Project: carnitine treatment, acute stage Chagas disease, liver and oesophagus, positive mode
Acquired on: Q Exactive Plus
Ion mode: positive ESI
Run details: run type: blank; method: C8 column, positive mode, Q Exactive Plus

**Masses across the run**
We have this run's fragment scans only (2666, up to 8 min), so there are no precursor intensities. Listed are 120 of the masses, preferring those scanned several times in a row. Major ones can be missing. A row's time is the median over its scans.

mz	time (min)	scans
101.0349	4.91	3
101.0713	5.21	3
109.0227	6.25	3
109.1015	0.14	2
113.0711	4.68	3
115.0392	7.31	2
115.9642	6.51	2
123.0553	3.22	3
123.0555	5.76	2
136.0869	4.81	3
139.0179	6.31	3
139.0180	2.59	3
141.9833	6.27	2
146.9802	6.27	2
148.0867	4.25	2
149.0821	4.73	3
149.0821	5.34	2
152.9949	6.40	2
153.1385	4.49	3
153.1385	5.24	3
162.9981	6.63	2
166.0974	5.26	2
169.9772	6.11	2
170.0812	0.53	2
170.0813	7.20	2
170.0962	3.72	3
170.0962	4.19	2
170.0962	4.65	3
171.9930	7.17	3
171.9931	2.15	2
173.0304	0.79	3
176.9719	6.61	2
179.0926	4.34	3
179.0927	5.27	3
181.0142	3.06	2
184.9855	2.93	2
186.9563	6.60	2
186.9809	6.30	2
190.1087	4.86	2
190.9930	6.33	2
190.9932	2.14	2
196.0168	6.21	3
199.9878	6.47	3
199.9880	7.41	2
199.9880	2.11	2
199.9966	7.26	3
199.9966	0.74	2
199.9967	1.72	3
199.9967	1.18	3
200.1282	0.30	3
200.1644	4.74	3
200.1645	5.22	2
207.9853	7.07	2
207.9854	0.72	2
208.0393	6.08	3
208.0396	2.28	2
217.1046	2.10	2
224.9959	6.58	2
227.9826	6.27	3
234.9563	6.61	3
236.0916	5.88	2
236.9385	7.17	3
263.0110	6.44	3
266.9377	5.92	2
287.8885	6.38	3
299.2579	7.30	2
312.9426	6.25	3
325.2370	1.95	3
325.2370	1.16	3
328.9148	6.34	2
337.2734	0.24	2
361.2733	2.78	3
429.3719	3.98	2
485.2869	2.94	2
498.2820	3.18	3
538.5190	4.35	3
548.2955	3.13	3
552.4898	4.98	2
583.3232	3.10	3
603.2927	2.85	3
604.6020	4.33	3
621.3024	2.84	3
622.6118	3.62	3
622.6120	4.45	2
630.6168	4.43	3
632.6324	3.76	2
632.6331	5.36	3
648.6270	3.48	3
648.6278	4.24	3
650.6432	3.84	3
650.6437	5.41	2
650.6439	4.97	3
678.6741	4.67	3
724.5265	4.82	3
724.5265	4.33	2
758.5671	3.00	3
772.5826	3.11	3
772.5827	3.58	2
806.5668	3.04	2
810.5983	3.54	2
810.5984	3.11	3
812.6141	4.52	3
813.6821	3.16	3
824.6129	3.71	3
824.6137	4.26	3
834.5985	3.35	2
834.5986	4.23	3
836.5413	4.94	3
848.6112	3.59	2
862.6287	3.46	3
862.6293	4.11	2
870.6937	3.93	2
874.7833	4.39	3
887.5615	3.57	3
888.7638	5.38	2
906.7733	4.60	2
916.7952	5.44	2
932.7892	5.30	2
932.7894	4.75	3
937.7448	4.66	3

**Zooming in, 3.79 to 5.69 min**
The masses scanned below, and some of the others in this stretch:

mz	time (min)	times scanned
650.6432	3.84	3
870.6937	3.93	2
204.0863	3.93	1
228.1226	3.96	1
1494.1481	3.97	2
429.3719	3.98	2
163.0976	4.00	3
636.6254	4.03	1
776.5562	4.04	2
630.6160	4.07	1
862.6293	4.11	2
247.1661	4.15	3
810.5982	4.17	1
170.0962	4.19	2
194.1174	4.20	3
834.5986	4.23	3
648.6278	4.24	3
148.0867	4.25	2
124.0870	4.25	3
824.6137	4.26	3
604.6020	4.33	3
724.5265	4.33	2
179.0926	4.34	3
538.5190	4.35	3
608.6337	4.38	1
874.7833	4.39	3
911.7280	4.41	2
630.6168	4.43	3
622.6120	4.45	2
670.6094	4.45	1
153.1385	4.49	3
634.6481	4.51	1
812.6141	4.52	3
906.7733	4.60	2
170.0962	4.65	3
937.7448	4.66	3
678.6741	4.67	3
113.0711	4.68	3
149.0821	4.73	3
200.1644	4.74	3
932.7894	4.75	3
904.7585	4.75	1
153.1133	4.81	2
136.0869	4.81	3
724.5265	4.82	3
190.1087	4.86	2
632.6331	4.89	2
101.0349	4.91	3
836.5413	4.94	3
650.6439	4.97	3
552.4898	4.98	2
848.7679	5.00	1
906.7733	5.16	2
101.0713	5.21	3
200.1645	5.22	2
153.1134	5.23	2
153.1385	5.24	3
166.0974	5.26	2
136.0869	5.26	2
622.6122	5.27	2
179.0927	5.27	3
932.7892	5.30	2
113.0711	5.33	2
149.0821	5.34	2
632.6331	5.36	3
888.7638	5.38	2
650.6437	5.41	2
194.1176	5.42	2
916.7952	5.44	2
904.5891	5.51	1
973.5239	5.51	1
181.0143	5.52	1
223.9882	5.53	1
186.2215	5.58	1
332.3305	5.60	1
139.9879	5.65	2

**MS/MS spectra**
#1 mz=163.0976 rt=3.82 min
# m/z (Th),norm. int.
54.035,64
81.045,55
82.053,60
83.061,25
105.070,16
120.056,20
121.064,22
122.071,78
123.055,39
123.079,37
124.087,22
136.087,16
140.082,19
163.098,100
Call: Ion formula C8H11N4+; adduct and structure open. (p = 1.00)

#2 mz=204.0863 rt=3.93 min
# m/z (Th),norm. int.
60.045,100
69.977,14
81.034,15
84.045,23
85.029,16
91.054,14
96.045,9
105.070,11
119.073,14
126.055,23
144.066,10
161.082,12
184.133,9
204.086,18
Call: Ion formula C8H14NO5+; adduct and structure open. (p = 0.99)

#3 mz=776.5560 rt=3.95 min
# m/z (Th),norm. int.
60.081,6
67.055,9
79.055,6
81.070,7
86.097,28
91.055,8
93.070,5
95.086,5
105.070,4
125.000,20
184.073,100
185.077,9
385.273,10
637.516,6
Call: Fragments: 184.073 C5H15NO4P+, 125.000 C2H6O4P+, 86.097 C5H12N+, 67.055 C5H7+. Ion formula C45H79NO7P+; adduct and structure open. (p = 0.98)

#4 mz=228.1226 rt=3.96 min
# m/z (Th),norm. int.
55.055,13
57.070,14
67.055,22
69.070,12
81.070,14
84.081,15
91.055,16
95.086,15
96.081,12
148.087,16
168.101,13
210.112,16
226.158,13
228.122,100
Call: Ion formula C11H18NO4+; adduct and structure open. (p = 0.95)

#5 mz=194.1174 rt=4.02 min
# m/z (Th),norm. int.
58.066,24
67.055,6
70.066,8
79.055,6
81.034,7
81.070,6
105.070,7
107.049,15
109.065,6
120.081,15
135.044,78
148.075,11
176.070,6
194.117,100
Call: Ion formula C11H16NO2+; adduct and structure open. (p = 1.00)

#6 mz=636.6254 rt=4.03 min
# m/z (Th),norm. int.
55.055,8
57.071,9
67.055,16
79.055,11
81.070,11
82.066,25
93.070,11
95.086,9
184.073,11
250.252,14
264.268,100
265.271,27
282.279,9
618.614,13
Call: [M+H]+ of Cer 18:1;O2/23:0, C41H81NO3 (rule-based lipid annotation).

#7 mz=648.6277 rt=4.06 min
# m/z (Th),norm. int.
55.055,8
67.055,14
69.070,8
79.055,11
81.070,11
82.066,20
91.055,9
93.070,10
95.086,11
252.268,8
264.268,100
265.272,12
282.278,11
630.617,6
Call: Fragment formulas: 82.066 C5H8N+, 81.070 C6H9+, 79.055 C6H7+, 67.055 C5H7+. Level 3: Cer 18:1;O2/24:1 | C42H81NO3 | [M+H]+.

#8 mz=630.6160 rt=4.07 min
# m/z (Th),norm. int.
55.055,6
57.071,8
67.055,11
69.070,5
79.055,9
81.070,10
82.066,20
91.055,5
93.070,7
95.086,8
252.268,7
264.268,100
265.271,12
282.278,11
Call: Level 3: Cer 18:1;O2/24:1 | C42H81NO3 | [M+H-H2O]+.

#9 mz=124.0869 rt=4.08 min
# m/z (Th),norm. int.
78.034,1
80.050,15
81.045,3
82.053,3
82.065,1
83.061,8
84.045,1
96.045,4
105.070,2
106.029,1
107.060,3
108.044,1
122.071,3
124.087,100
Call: Ion formula C6H10N3+; adduct and structure open. (p = 1.00)

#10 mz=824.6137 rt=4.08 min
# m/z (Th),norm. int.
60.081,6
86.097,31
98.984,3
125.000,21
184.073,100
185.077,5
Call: Assigned product ions: 184.073 C5H15NO4P+, 86.097 C5H12N+. Ion formula C47H87NO8P+; adduct and structure open. (p = 0.99)

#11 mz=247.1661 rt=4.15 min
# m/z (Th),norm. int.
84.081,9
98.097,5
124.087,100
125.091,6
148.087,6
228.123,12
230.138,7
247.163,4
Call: Ion formula C12H19N6+; adduct and structure open. (p = 0.99)

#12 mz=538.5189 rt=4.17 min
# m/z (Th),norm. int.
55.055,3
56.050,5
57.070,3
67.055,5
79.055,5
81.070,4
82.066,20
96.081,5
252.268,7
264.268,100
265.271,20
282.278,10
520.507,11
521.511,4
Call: [M+H]+ of Cer 18:1;O2/16:0, C34H67NO3 (rule-based lipid annotation).

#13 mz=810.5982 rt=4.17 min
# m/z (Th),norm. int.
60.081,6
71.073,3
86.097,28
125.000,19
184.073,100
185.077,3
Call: phosphatidylcholine; PC 38:4; C46H84NO8P; [M+H]+.

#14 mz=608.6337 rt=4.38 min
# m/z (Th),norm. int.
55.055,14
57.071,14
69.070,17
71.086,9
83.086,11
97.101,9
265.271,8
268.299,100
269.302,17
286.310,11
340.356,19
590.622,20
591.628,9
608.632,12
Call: Fragment formulas: 590.622 C40H80NO+, 69.070 C5H9+. Ion C40H82NO2+, likely [M+H]+ of C40H81NO2; structure open.

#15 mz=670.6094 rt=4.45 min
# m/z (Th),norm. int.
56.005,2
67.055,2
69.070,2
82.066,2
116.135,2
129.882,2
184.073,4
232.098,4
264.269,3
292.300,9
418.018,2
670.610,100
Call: Small ions: 82.066 C5H8N+, 69.070 C5H9+, 67.055 C5H7+. Formula: undetermined. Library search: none.

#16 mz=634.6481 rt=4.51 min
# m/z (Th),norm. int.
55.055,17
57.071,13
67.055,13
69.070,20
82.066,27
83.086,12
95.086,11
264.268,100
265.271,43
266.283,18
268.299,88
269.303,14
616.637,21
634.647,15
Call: Peaks explained: 83.086 C6H11+, 82.066 C5H8N+, 69.070 C5H9+, 67.055 C5H7+, 57.071 C4H9+, 55.055 C4H7+. Ion C42H84NO2+, likely [M+H]+ of C42H83NO2; structure open.

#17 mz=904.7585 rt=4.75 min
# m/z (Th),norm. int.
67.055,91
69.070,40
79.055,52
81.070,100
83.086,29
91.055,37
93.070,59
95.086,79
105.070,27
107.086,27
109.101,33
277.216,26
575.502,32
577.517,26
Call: Tentative composition C55H102NO8+.

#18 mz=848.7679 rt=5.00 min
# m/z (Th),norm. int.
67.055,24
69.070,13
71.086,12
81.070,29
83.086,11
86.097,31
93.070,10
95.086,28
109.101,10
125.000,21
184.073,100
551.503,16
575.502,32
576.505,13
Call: Level 4: C53H102NO6+.

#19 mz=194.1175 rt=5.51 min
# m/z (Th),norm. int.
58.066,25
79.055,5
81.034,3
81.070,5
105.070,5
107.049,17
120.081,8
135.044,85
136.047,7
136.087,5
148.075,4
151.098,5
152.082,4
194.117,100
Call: Losses from the precursor: C3H9N to 135.044. Fragment formulas: 135.044 C8H7O2+, 107.049 C7H7O+, 58.066 C3H8N+. Ion C11H16NO2+, likely [M+H]+ of C11H15NO2; structure open. (p = 0.80)

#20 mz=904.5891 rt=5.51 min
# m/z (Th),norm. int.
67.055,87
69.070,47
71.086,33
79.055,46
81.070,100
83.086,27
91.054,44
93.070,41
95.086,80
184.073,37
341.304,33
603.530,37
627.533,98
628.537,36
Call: Tentative composition C47H87NO13P+. (p = 0.80)

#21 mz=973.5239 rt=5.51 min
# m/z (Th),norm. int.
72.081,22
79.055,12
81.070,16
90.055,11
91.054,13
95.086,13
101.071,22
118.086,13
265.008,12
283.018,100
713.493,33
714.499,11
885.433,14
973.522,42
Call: Tentative composition C47H83NaO17P+.

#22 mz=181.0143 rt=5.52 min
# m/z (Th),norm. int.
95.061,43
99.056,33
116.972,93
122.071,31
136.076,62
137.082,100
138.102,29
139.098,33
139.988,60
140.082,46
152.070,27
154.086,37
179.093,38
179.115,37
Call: Likely inorganic or metal-containing ion. This scan alone may not settle the call. (p = 0.78)

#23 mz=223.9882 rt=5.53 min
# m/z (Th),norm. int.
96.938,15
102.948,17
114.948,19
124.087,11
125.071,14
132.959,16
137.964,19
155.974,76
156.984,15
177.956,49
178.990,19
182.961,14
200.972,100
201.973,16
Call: Likely inorganic or metal-containing ion. (p = 0.80)

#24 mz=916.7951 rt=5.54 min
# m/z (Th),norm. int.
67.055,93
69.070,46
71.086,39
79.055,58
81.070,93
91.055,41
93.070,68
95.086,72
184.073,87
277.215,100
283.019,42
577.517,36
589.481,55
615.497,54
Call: Small ions: 95.086 C7H11+, 93.070 C7H9+, 81.070 C6H9+, 79.055 C6H7+, 67.055 C5H7+. Formula: undetermined. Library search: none.

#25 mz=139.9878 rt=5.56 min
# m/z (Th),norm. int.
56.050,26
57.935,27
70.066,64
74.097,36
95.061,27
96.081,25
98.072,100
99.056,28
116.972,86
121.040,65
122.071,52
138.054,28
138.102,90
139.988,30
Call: Formula: undetermined. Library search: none.

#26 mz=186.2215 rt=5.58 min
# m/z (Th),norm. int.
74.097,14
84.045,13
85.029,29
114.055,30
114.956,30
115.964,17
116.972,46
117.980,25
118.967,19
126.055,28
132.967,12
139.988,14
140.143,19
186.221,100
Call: Ion formula C12H28N+; adduct and structure open. May be an in-source fragment. Much of the strong signal is not assigned to this ion.

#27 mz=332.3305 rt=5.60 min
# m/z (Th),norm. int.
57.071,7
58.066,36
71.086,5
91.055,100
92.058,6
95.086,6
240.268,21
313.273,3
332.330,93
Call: Assigned ions: 91.055 C7H7+, 58.066 C3H8N+. Ion formula C23H42N+; adduct and structure open. (p = 1.00) Likely class: Benzene and substituted derivatives.

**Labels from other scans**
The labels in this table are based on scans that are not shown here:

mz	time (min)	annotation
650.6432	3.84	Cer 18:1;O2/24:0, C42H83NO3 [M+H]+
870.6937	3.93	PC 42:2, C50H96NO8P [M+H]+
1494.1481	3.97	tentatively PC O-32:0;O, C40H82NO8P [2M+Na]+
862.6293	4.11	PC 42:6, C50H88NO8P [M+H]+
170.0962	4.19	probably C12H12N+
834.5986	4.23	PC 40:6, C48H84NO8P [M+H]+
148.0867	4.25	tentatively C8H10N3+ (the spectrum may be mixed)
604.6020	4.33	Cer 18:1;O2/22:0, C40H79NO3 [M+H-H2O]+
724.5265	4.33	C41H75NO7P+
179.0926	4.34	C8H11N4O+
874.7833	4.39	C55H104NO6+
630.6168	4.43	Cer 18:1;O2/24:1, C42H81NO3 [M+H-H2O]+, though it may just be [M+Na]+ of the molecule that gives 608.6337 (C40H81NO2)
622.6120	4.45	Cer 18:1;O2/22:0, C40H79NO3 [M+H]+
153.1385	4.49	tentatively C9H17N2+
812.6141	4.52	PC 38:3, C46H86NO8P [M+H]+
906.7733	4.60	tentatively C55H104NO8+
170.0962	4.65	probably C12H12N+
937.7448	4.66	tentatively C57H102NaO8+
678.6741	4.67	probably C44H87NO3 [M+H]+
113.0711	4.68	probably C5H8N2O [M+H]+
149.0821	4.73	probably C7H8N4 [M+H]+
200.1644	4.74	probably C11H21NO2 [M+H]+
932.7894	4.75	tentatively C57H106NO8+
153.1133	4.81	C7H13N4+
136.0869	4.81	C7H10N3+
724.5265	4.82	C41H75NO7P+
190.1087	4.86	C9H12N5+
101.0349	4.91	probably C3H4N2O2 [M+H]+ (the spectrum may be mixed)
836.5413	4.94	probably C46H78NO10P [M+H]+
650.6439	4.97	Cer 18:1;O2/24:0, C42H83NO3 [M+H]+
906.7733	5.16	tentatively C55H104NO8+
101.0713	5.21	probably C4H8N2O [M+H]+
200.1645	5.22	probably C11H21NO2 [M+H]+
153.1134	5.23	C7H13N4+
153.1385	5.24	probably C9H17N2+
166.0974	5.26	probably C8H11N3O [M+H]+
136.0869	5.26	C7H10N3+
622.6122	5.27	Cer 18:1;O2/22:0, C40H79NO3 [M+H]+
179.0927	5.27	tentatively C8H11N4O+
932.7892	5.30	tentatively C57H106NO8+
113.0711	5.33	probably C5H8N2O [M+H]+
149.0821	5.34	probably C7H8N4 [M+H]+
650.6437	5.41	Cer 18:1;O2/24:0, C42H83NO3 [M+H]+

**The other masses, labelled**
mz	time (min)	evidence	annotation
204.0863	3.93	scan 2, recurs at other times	C8H14NO5+ (perhaps background, or a peak's tail)
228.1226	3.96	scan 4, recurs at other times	C11H18NO4+ (perhaps background, or a peak's tail)
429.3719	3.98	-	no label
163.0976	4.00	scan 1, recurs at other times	C8H11N4+ (perhaps background, or a peak's tail)
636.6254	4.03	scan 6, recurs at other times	Cer 18:1;O2/23:0, C41H81NO3 [M+H]+ (perhaps background, or a peak's tail)
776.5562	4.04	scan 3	C45H79NO7P+
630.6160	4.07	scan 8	Cer 18:1;O2/24:1, C42H81NO3 [M+H-H2O]+
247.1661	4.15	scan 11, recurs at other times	C12H19N6+ (perhaps background, or a peak's tail)
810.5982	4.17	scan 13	PC 38:4, C46H84NO8P [M+H]+
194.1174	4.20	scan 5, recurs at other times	C11H16NO2+ (perhaps background, or a peak's tail)
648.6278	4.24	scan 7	Cer 18:1;O2/24:1, C42H81NO3 [M+H]+
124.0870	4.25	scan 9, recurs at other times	C6H10N3+ (perhaps background, or a peak's tail)
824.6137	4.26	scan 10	C47H87NO8P+
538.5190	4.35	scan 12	Cer 18:1;O2/16:0, C34H67NO3 [M+H]+
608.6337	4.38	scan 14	probably C40H81NO2 [M+H]+
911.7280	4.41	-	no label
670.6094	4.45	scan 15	no label
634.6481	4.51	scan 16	probably C42H83NO2 [M+H]+
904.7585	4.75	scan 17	tentatively C55H102NO8+
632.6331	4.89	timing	probably [M+H-H2O]+ of the molecule that gives 650.6439 (Cer 18:1;O2/24:0)
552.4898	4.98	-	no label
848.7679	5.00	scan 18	C53H102NO6+
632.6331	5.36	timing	probably [M+H-H2O]+ of the molecule that gives 650.6437 (Cer 18:1;O2/24:0)
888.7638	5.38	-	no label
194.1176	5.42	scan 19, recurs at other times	probably C11H15NO2 [M+H]+ (perhaps background, or a peak's tail)
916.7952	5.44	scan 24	no label
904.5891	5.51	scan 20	tentatively C47H87NO13P+
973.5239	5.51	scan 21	tentatively C47H83NaO17P+
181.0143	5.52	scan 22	probably an inorganic or metal-containing ion
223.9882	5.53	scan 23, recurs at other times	probably an inorganic or metal-containing ion (perhaps background, or a peak's tail)
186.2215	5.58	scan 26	probably C12H28N+ (the spectrum may be mixed)
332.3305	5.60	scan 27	C23H42N+
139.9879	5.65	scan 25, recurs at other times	no label (perhaps background, or a peak's tail)

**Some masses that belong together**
- At 4.97 min, 2 masses probably come from one molecule, Cer 18:1;O2/24:0 (C42H83NO3): 650.6439 [M+H]+ and 632.6331 [M+H-H2O]+.
- At 5.41 min, 2 masses probably come from one molecule, Cer 18:1;O2/24:0 (C42H83NO3): 650.6437 [M+H]+ and 632.6331 [M+H-H2O]+.